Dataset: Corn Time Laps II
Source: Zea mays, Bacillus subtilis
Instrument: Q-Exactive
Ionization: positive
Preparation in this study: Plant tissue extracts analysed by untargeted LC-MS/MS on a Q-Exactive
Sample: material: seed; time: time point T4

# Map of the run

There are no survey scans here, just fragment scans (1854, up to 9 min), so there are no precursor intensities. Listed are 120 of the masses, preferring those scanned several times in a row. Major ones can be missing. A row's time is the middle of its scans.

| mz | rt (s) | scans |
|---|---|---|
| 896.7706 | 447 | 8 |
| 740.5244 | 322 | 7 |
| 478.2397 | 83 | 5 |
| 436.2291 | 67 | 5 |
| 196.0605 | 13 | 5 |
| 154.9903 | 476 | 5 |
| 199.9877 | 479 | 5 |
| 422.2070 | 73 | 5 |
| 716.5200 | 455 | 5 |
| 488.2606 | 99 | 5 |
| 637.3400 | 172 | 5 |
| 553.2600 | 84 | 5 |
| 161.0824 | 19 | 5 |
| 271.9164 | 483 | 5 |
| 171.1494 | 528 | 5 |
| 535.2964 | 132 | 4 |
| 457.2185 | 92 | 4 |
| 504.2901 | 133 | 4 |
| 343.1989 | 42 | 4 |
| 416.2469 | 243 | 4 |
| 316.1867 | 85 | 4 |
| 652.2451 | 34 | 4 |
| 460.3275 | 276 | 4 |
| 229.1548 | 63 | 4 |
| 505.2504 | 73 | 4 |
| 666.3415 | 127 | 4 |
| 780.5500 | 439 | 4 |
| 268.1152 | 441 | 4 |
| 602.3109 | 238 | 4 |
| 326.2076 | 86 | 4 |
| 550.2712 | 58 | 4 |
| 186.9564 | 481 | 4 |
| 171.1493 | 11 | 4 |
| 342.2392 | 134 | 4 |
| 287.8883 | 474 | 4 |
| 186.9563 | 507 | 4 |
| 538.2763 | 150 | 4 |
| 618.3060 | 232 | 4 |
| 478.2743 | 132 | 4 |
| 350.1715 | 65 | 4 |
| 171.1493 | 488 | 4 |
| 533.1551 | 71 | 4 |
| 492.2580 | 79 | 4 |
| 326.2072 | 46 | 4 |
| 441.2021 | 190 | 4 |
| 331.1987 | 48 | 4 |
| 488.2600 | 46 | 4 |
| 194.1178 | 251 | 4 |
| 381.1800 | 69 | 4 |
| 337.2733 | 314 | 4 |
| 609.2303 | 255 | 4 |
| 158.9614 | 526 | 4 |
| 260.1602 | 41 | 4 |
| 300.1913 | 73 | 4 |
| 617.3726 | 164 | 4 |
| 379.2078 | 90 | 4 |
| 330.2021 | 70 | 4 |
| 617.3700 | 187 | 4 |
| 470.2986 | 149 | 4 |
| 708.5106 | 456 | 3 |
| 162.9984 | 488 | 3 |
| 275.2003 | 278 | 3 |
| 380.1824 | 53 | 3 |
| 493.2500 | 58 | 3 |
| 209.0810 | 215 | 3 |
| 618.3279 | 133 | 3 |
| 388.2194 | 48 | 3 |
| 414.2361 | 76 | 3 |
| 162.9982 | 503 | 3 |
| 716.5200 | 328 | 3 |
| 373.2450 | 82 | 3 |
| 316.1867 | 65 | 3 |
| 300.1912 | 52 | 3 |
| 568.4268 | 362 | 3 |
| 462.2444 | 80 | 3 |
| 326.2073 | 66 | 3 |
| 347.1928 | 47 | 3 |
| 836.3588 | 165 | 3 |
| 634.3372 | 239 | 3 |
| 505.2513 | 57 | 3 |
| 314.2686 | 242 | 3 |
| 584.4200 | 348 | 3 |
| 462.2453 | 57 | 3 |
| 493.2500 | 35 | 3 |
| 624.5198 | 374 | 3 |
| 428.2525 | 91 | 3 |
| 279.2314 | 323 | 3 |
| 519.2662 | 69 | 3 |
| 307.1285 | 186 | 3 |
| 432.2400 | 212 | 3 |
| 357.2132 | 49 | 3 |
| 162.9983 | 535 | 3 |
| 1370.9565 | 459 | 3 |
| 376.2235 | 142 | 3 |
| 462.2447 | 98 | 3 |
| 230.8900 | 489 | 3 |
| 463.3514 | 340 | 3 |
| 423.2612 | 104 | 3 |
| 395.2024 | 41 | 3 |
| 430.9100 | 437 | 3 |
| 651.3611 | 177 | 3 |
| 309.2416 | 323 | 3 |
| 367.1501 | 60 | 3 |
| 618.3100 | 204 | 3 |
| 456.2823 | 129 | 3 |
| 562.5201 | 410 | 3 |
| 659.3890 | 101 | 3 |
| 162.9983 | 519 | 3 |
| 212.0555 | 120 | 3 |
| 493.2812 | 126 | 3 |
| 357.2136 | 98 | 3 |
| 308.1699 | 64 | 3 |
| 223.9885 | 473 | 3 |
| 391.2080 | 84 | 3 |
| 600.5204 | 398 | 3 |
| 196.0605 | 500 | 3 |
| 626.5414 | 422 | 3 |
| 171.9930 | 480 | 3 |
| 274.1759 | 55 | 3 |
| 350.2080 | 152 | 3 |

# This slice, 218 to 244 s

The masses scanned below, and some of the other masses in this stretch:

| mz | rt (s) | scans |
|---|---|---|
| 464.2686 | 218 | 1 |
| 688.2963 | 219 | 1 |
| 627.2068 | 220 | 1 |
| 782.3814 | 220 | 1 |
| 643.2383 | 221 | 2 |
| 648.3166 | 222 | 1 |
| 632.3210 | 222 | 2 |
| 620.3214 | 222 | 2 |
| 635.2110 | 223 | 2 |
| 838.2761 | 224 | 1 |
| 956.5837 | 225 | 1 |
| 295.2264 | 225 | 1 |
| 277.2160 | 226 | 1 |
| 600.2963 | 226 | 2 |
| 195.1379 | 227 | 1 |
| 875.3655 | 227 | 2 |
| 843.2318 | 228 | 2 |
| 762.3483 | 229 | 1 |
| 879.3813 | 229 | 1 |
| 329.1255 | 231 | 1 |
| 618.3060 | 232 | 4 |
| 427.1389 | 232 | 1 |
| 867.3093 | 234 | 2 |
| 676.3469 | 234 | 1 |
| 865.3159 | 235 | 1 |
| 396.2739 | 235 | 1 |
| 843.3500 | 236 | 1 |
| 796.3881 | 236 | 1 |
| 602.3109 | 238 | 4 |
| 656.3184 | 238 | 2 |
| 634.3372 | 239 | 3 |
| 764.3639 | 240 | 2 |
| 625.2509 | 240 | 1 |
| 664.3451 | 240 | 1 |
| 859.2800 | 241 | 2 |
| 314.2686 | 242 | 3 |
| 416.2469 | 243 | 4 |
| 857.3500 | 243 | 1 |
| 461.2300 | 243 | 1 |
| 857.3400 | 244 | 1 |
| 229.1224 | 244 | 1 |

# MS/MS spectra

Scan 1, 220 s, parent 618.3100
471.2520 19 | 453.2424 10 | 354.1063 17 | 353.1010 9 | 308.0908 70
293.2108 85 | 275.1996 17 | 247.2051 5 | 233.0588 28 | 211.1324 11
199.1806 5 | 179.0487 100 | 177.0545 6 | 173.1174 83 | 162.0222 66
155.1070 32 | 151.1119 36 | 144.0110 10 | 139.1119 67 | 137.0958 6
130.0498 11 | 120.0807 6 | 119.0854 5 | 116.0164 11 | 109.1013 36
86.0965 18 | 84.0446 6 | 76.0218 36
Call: Likely formula C28H47N3O10S ([M+H]+, ion C28H48N3O10S+). Confidence 0.71. Class: Carboxylic acids and derivatives.
Assigned peaks: m/z 76.0218 C2H6NS+; m/z 84.0446 C4H6NO+; m/z 86.0965 C5H12N+; m/z 109.1013 C8H13+; m/z 116.0164 C4H6NOS+; m/z 119.0854 C9H11+; m/z 120.0807 C8H10N+; m/z 130.0498 C5H8NO3+; m/z 137.0958 C9H13O+; m/z 139.1119 C9H15O+; m/z 144.0110 C5H6NO2S+; m/z 151.1119 C10H15O+; m/z 155.1070 C9H15O2+; m/z 162.0222 C5H8NO3S+; m/z 173.1174 C9H17O3+; m/z 177.0545 C10H9O3+; m/z 199.1806 C11H23N2O+; m/z 211.1324 C12H19O3+; m/z 247.2051 C17H27O+; m/z 293.2108 C18H29O3+; m/z 353.1010 C12H21N2O8S+; m/z 354.1063 C15H18N2O8+•; m/z 471.2520 C23H39N2O6S+

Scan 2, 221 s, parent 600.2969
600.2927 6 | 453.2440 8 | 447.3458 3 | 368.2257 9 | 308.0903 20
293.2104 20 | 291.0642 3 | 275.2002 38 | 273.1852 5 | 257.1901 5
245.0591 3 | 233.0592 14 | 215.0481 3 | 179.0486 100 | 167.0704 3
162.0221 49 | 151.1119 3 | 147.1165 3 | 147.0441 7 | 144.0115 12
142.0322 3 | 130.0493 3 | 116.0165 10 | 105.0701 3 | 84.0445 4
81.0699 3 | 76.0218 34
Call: Ion formula probably C28H46N3O9S+. Confidence 0.64.
Assigned peaks: m/z 76.0218 C2H6NS+; m/z 116.0165 C4H6NOS+; m/z 144.0115 C5H6NO2S+; m/z 147.0441 C9H7O2+; m/z 162.0221 C5H8NO3S+; m/z 257.1901 C18H25O+; m/z 273.1852 C18H25O2+; m/z 275.2002 C18H27O2+; m/z 293.2104 C18H29O3+; m/z 368.2257 C20H34NO3S+; m/z 453.2440 C23H37N2O5S+; m/z 600.2927 C28H46N3O9S+ (precursor)

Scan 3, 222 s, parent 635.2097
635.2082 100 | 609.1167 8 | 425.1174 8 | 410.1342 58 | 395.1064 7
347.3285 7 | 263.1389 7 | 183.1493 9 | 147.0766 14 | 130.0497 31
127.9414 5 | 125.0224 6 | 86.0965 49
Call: Fragments with one fitting formula: 147.0766 C5H11N2O3+, 130.0497 C5H8NO3+, 86.0965 C5H12N+. No formula scored well. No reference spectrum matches.

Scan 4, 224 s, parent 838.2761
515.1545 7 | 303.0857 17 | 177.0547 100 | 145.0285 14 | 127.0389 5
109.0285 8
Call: [M+NH4]+ of C38H44O20: Smiglaside C (Not validated), COc1cc(C=CC(=O)OCC2OC(CO)(OC3OC(COC(C)=O)C(OC(C)=O)C(O)C3OC(C)=O)C(OC(=O)C=Cc3ccc(O)c(OC)c3)C2O)ccc1O, or an isomer much like it. Confidence 0.99. Class: Carboxylic acids and derivatives.
Structure candidates for C38H44O20 [M+NH4]+, most likely first: Smiglaside C (Not validated), COc1cc(C=CC(=O)OCC2OC(CO)(OC3OC(COC(C)=O)C(OC(C)=O)C(O)C3OC(C)=O)C(OC(=O)C=Cc3ccc(O)c(OC)c3)C2O)ccc1O (0.35); COc1cc(C=CC(=O)OCC2OC(COC(C)=O)(OC3OC(COC(C)=O)C(O)C(O)C3O)C(OC(=O)C=Cc3ccc(O)c(OC)c3)C2OC(C)=O)ccc1O (0.03); not listed (0.62)
Assigned peaks: m/z 109.0285 C6H5O2+; m/z 127.0389 C6H7O3+; m/z 145.0285 C9H5O2+; m/z 177.0547 C10H9O3+; m/z 303.0857 C16H15O6+; m/z 515.1545 C26H27O11+

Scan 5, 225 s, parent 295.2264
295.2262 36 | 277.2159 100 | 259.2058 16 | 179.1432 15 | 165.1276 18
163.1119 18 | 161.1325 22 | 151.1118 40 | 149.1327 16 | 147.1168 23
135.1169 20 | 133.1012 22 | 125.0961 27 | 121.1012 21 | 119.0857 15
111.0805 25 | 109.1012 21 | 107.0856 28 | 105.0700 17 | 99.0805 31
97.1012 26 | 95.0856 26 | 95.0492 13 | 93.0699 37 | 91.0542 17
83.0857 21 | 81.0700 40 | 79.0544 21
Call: Composition C18H31O3+; not identified further. Possibly formed in the source. Confidence 1.00.
Assigned peaks: m/z 79.0544 C6H7+; m/z 81.0700 C6H9+; m/z 83.0857 C6H11+; m/z 91.0542 C7H7+; m/z 93.0699 C7H9+; m/z 95.0492 C6H7O+; m/z 95.0856 C7H11+; m/z 97.1012 C7H13+; m/z 99.0805 C6H11O+; m/z 105.0700 C8H9+; m/z 107.0856 C8H11+; m/z 109.1012 C8H13+; m/z 111.0805 C7H11O+; m/z 119.0857 C9H11+; m/z 121.1012 C9H13+; m/z 125.0961 C8H13O+; m/z 133.1012 C10H13+; m/z 135.1169 C10H15+; m/z 147.1168 C11H15+; m/z 149.1327 C11H17+; m/z 151.1118 C10H15O+; m/z 161.1325 C12H17+; m/z 163.1119 C11H15O+; m/z 165.1276 C11H17O+; m/z 179.1432 C12H19O+; m/z 259.2058 C18H27O+; m/z 277.2159 C18H29O2+; m/z 295.2262 C18H31O3+ (precursor)

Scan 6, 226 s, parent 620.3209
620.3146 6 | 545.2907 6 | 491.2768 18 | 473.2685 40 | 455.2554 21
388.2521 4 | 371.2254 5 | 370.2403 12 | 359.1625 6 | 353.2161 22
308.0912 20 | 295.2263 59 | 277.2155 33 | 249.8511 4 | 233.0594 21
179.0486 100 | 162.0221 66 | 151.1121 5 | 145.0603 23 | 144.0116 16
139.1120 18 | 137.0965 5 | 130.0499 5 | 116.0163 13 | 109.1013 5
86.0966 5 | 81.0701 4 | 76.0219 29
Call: Likely formula C28H49N3O10S ([M+H]+, ion C28H50N3O10S+). Confidence 0.83. Class: Carboxylic acids and derivatives.
Structure candidates for C28H49N3O10S [M+H]+, most likely first: CCCCCC(O)C(CC(=O)CCCCCCCCC(=O)O)SCC(NC(=O)CCC(N)C(=O)O)C(=O)NCC(=O)O (in silico) (0.11); CCCCCCC(=O)CC(SCC(NC(=O)CCC(N)C(=O)O)C(=O)NCC(=O)O)C(O)CCCCCCCC(=O)O (in silico) (0.03); not listed (0.86)
Assigned peaks: m/z 76.0219 C2H6NS+; m/z 81.0701 C6H9+; m/z 86.0966 C5H12N+; m/z 109.1013 C8H13+; m/z 116.0163 C4H6NOS+; m/z 130.0499 C5H8NO3+; m/z 137.0965 C9H13O+; m/z 139.1120 C9H15O+; m/z 144.0116 C5H6NO2S+; m/z 145.0603 C5H9N2O3+; m/z 151.1121 C10H15O+; m/z 162.0221 C5H8NO3S+; m/z 277.2155 C18H29O2+; m/z 295.2263 C18H31O3+; m/z 359.1625 C16H27N2O5S+; m/z 370.2403 C20H36NO3S+; m/z 371.2254 C20H35O4S+; m/z 388.2521 C20H38NO4S+; m/z 473.2685 C23H41N2O6S+; m/z 545.2907 C26H45N2O8S+; m/z 620.3146 C28H50N3O10S+ (precursor)

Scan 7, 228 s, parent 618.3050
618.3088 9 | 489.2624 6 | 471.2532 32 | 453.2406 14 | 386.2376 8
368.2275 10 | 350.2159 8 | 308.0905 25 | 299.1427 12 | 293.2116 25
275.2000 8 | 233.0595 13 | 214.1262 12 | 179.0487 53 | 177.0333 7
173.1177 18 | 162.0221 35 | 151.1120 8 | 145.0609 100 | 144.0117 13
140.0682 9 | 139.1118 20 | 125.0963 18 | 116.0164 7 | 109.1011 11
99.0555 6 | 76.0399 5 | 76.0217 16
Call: Ion formula probably C28H48N3O10S+. Confidence 0.56.
Assigned peaks: m/z 76.0217 C2H6NS+; m/z 76.0399 C2H6NO2+; m/z 99.0555 C4H7N2O+; m/z 109.1011 C8H13+; m/z 116.0164 C4H6NOS+; m/z 125.0963 C8H13O+; m/z 139.1118 C9H15O+; m/z 144.0117 C5H6NO2S+; m/z 145.0609 C5H9N2O3+; m/z 151.1120 C10H15O+; m/z 162.0221 C5H8NO3S+; m/z 173.1177 C9H17O3+; m/z 214.1262 C11H20NOS+; m/z 275.2000 C18H27O2+; m/z 293.2116 C18H29O3+; m/z 471.2532 C23H39N2O6S+; m/z 489.2624 C23H41N2O7S+; m/z 618.3088 C28H48N3O10S+ (precursor)

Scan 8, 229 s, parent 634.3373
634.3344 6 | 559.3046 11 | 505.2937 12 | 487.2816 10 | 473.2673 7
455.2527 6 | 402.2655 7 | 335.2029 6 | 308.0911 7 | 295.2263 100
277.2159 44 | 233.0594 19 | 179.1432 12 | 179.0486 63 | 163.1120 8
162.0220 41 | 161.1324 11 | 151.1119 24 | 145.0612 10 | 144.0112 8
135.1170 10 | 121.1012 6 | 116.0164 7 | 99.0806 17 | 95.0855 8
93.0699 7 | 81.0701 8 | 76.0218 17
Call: Ion formula probably C29H52N3O10S+. Confidence 0.59.
Structure candidates for C29H51N3O10S [M+H]+, most likely first: CCCCCC(O)C(CC(=O)CCCCCCCCC(=O)OC)SCC(NC(=O)CCC(N)C(=O)O)C(=O)NCC(=O)O (in silico) (0.08); CCCCCCC(=O)CC(SCC(NC(=O)CCC(N)C(=O)O)C(=O)NCC(=O)O)C(O)CCCCCCCC(=O)OC (in silico) (0.04); not listed (0.88)
Assigned peaks: m/z 76.0218 C2H6NS+; m/z 81.0701 C6H9+; m/z 93.0699 C7H9+; m/z 95.0855 C7H11+; m/z 99.0806 C6H11O+; m/z 116.0164 C4H6NOS+; m/z 121.1012 C9H13+; m/z 135.1170 C10H15+; m/z 144.0112 C5H6NO2S+; m/z 145.0612 C5H9N2O3+; m/z 151.1119 C10H15O+; m/z 161.1324 C12H17+; m/z 162.0220 C5H8NO3S+; m/z 163.1120 C11H15O+; m/z 179.1432 C12H19O+; m/z 277.2159 C18H29O2+; m/z 295.2263 C18H31O3+; m/z 455.2527 C26H35N2O5+; m/z 505.2937 C24H45N2O7S+; m/z 559.3046 C27H47N2O8S+; m/z 634.3344 C29H52N3O10S+ (precursor)

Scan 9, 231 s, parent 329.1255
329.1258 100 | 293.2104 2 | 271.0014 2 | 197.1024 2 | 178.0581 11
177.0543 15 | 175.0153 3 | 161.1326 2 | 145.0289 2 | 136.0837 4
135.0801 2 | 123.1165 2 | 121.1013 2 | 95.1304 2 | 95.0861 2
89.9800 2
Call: Fragments with one fitting formula: 161.1326 C12H17+, 123.1165 C9H15+, 121.1013 C9H13+, 95.0861 C7H11+. No formula scored well. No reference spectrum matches.

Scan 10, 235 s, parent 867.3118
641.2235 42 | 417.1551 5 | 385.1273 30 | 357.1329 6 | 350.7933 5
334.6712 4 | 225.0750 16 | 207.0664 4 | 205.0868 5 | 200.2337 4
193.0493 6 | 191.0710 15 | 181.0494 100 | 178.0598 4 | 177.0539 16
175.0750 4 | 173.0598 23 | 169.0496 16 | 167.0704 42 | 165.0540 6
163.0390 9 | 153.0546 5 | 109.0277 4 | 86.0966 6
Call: Likely formula C44H50O18 ([M+H]+, ion C44H51O18+). Confidence 0.81.
Structure candidates for C44H50O18 [M+H]+, most likely first: COc1cc(C(=O)C(CO)Oc2c(OC)cc(C3OCC4C(c5cc(OC)c(OC(CO)C(=O)c6cc(OC)c(O)c(OC)c6)c(OC)c5)OCC34)cc2OC)cc(OC)c1O (in silico) (0.13); not listed (0.87)
Assigned peaks: m/z 109.0277 C6H5O2+; m/z 153.0546 C8H9O3+; m/z 163.0390 C9H7O3+; m/z 165.0540 C9H9O3+; m/z 167.0704 C9H11O3+; m/z 169.0496 C8H9O4+; m/z 173.0598 C11H9O2+; m/z 177.0539 C10H9O3+; m/z 181.0494 C9H9O4+; m/z 191.0710 C11H11O3+; m/z 193.0493 C10H9O4+; m/z 205.0868 C12H13O3+; m/z 207.0664 C11H11O4+; m/z 225.0750 C11H13O5+; m/z 357.1329 C20H21O6+; m/z 385.1273 C21H21O7+; m/z 417.1551 C22H25O8+; m/z 641.2235 C33H37O13+

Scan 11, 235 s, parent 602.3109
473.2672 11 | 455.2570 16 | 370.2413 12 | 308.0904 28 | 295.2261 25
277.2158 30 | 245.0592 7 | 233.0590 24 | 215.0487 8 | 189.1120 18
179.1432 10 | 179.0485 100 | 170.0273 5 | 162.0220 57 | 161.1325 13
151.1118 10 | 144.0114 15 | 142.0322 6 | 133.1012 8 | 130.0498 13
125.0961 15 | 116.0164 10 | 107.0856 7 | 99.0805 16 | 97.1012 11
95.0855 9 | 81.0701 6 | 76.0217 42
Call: Likely formula C28H47N3O9S ([M+H]+, ion C28H48N3O9S+). Confidence 0.75. Class: Carboxylic acids and derivatives.
Structure candidates for C28H47N3O9S [M+H]+, most likely first: CCCCCC(=O)CC(C=CCCCCCCCC(=O)O)SCC(NC(=O)CCC(N)C(=O)O)C(=O)NCC(=O)O (in silico) (0.06); CCCCCC=CC(CC(=O)CCCCCCCC(=O)O)SCC(NC(=O)CCC(N)C(=O)O)C(=O)NCC(=O)O (in silico) (0.06); not listed (0.88)
Assigned peaks: m/z 76.0217 C2H6NS+; m/z 81.0701 C6H9+; m/z 95.0855 C7H11+; m/z 97.1012 C7H13+; m/z 99.0805 C6H11O+; m/z 107.0856 C8H11+; m/z 116.0164 C4H6NOS+; m/z 125.0961 C8H13O+; m/z 130.0498 C5H8NO3+; m/z 133.1012 C10H13+; m/z 142.0322 C6H8NOS+; m/z 144.0114 C5H6NO2S+; m/z 151.1118 C10H15O+; m/z 161.1325 C12H17+; m/z 162.0220 C5H8NO3S+; m/z 170.0273 C7H8NO2S+; m/z 179.1432 C12H19O+; m/z 189.1120 C9H17O4+; m/z 277.2158 C18H29O2+; m/z 295.2261 C18H31O3+; m/z 370.2413 C20H36NO3S+; m/z 455.2570 C23H39N2O5S+; m/z 473.2672 C23H41N2O6S+

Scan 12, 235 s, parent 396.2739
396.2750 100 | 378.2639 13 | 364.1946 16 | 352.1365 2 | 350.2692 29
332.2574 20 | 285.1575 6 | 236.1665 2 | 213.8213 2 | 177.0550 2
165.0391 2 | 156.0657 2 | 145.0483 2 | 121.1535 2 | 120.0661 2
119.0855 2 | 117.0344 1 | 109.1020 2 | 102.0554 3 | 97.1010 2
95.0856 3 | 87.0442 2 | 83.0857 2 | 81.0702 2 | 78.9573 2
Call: Composition C22H38NO5+; not identified further. Confidence 0.98. Class: Carboxylic acids and derivatives.
Assigned peaks: m/z 81.0702 C6H9+; m/z 83.0857 C6H11+; m/z 87.0442 C4H7O2+; m/z 95.0856 C7H11+; m/z 97.1010 C7H13+; m/z 102.0554 C4H8NO2+; m/z 109.1020 C8H13+; m/z 117.0344 C8H5O+; m/z 119.0855 C9H11+; m/z 120.0661 C4H10NO3+; m/z 156.0657 C7H10NO3+; m/z 177.0550 C10H9O3+; m/z 285.1575 C14H23NO5+•; m/z 332.2574 C21H34NO2+; m/z 350.2692 C21H36NO3+; m/z 378.2639 C22H36NO4+; m/z 396.2750 C22H38NO5+ (precursor)

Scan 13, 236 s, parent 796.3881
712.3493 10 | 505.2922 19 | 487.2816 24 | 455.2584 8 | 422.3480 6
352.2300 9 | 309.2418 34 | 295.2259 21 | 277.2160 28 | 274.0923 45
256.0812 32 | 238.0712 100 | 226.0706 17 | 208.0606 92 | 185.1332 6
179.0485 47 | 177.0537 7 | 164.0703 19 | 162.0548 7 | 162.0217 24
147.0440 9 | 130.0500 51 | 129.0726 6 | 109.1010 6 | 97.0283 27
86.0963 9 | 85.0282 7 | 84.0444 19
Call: Fragments with one fitting formula: 130.0500 C5H8NO3+, 109.1010 C8H13+, 86.0963 C5H12N+, 85.0282 C4H5O2+, 84.0444 C4H6NO+. No formula scored well. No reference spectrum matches.

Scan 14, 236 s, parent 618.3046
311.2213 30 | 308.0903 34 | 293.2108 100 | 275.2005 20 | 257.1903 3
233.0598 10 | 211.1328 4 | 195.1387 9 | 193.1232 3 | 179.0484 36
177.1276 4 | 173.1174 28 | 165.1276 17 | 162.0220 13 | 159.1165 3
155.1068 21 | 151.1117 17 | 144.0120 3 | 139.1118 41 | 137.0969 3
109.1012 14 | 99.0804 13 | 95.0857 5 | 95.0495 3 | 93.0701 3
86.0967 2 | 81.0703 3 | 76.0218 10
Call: Ion formula probably C28H48N3O10S+. Confidence 0.76. Class: Carboxylic acids and derivatives.
Assigned peaks: m/z 76.0218 C2H6NS+; m/z 95.0857 C7H11+; m/z 99.0804 C6H11O+; m/z 109.1012 C8H13+; m/z 139.1118 C9H15O+; m/z 151.1117 C10H15O+; m/z 155.1068 C9H15O2+; m/z 162.0220 C5H8NO3S+; m/z 165.1276 C11H17O+; m/z 173.1174 C9H17O3+; m/z 195.1387 C12H19O2+; m/z 211.1328 C12H19O3+; m/z 275.2005 C18H27O2+; m/z 293.2108 C18H29O3+; m/z 311.2213 C18H31O4+

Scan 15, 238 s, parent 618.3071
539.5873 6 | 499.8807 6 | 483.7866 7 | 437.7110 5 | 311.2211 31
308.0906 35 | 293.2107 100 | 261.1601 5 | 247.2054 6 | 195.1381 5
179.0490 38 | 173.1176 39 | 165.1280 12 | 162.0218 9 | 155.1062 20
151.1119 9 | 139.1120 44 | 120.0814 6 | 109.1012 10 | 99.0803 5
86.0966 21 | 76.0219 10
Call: Ion formula probably C28H48N3O10S+. Confidence 0.76. Class: Carboxylic acids and derivatives.
Assigned peaks: m/z 76.0219 C2H6NS+; m/z 86.0966 C5H12N+; m/z 99.0803 C6H11O+; m/z 109.1012 C8H13+; m/z 120.0814 C8H10N+; m/z 139.1120 C9H15O+; m/z 151.1119 C10H15O+; m/z 155.1062 C9H15O2+; m/z 162.0218 C5H8NO3S+; m/z 165.1280 C11H17O+; m/z 173.1176 C9H17O3+; m/z 195.1381 C12H19O2+; m/z 247.2054 C17H27O+; m/z 261.1601 C15H21N2O2+; m/z 293.2107 C18H29O3+; m/z 311.2211 C18H31O4+

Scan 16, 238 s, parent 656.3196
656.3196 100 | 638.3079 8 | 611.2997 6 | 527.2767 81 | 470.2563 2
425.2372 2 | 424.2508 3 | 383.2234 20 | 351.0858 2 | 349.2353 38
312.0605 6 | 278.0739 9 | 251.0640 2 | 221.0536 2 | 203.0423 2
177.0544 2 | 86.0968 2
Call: Likely formula C29H51N3O10S ([M+Na]+, ion C29H51N3NaO10S+). Another ion of the same compound would help confirm this. Confidence 0.77.
Assigned peaks: m/z 527.2767 C24H44N2NaO7S+; m/z 611.2997 C28H48N2NaO9S+; m/z 638.3079 C29H49N3NaO9S+; m/z 656.3196 C29H51N3NaO10S+ (precursor)

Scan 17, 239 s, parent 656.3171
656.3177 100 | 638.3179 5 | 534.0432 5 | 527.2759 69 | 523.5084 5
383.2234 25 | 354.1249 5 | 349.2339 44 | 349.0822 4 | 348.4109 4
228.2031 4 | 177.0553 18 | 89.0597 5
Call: Likely formula C29H51N3O10S ([M+Na]+, ion C29H51N3NaO10S+). Confidence 0.80. Class: Carboxylic acids and derivatives. Another ion of the same compound would help confirm this.
Assigned peaks: m/z 89.0597 C4H9O2+; m/z 177.0553 C10H9O3+; m/z 527.2759 C24H44N2NaO7S+; m/z 656.3177 C29H51N3NaO10S+ (precursor)

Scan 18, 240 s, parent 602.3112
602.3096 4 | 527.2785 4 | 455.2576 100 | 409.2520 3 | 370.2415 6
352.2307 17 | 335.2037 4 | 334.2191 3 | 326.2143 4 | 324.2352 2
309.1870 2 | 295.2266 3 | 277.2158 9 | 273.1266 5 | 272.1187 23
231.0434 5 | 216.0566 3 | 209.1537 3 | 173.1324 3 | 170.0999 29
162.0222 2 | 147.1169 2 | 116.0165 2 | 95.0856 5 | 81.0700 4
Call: Ion formula probably C28H48N3O9S+. Confidence 0.77. Class: Carboxylic acids and derivatives. This scan alone may not settle the call.
Assigned peaks: m/z 81.0700 C6H9+; m/z 95.0856 C7H11+; m/z 170.0999 C9H16NS+; m/z 272.1187 C18H14N3+; m/z 277.2158 C18H29O2+; m/z 335.2037 C20H31O2S+; m/z 352.2307 C20H34NO2S+; m/z 370.2415 C20H36NO3S+; m/z 455.2576 C23H39N2O5S+; m/z 527.2785 C26H43N2O7S+; m/z 602.3096 C28H48N3O9S+ (precursor)

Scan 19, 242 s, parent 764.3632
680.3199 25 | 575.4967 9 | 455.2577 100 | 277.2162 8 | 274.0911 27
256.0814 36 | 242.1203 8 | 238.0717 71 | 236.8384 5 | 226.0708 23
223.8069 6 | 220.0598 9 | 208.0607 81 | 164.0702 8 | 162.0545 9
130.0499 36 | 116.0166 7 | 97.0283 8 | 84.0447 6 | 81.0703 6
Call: Fragments with one fitting formula: 130.0499 C5H8NO3+, 84.0447 C4H6NO+, 81.0703 C6H9+. No formula scored well. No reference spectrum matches.

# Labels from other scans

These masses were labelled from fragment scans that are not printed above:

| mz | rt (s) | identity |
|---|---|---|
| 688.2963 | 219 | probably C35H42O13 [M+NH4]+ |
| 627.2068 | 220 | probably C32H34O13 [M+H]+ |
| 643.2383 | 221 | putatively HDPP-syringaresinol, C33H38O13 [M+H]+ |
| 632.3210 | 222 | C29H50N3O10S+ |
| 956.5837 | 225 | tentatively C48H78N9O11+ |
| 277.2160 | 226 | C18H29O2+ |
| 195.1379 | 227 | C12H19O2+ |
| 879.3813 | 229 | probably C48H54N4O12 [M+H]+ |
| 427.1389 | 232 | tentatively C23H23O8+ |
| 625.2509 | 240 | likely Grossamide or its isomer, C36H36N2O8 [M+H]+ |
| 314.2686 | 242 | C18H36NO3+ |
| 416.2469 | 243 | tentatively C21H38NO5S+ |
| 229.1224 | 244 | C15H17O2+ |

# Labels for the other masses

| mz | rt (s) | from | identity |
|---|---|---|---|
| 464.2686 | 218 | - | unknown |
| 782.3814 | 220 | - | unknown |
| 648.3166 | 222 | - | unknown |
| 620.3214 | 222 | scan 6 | probably C28H49N3O10S [M+H]+ |
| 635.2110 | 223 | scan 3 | unknown |
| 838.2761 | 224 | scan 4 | Smiglaside C (Not validated) or an isomer, C38H44O20 [M+NH4]+ |
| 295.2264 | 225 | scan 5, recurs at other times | C18H31O3+ (perhaps background, or a peak's tail) |
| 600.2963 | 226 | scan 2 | tentatively C28H46N3O9S+ |
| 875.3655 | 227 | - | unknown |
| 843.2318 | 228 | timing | probably [M+Na]+ of the molecule that gives 838.2761 (Smiglaside C (Not validated) or an isomer) |
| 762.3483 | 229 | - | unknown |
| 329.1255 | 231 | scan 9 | unknown |
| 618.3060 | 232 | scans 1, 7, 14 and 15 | probably C28H47N3O10S [M+H]+ |
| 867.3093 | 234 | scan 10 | probably C44H50O18 [M+H]+ |
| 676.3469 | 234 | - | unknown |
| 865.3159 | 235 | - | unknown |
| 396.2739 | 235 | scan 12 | C22H38NO5+ |
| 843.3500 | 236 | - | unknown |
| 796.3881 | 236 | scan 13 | unknown |
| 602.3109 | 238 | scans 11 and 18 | probably C28H47N3O9S [M+H]+ |
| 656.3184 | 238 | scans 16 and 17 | probably C29H51N3O10S [M+Na]+ |
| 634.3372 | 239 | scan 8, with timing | probably [M+H]+ of the molecule that gives 656.3184 (C29H51N3O10S) |
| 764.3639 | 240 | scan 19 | unknown |
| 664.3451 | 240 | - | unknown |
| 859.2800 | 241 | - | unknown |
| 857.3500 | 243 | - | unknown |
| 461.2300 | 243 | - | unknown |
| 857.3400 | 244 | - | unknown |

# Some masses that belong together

- At 224 s, 2 masses probably come from one molecule, Smiglaside C (Not validated) or an isomer (C38H44O20): 838.2761 [M+NH4]+ and 843.2318 [M+Na]+.
- At 238 s, 2 masses probably come from one molecule, C29H51N3O10S: 656.3184 [M+Na]+ and 634.3372 [M+H]+.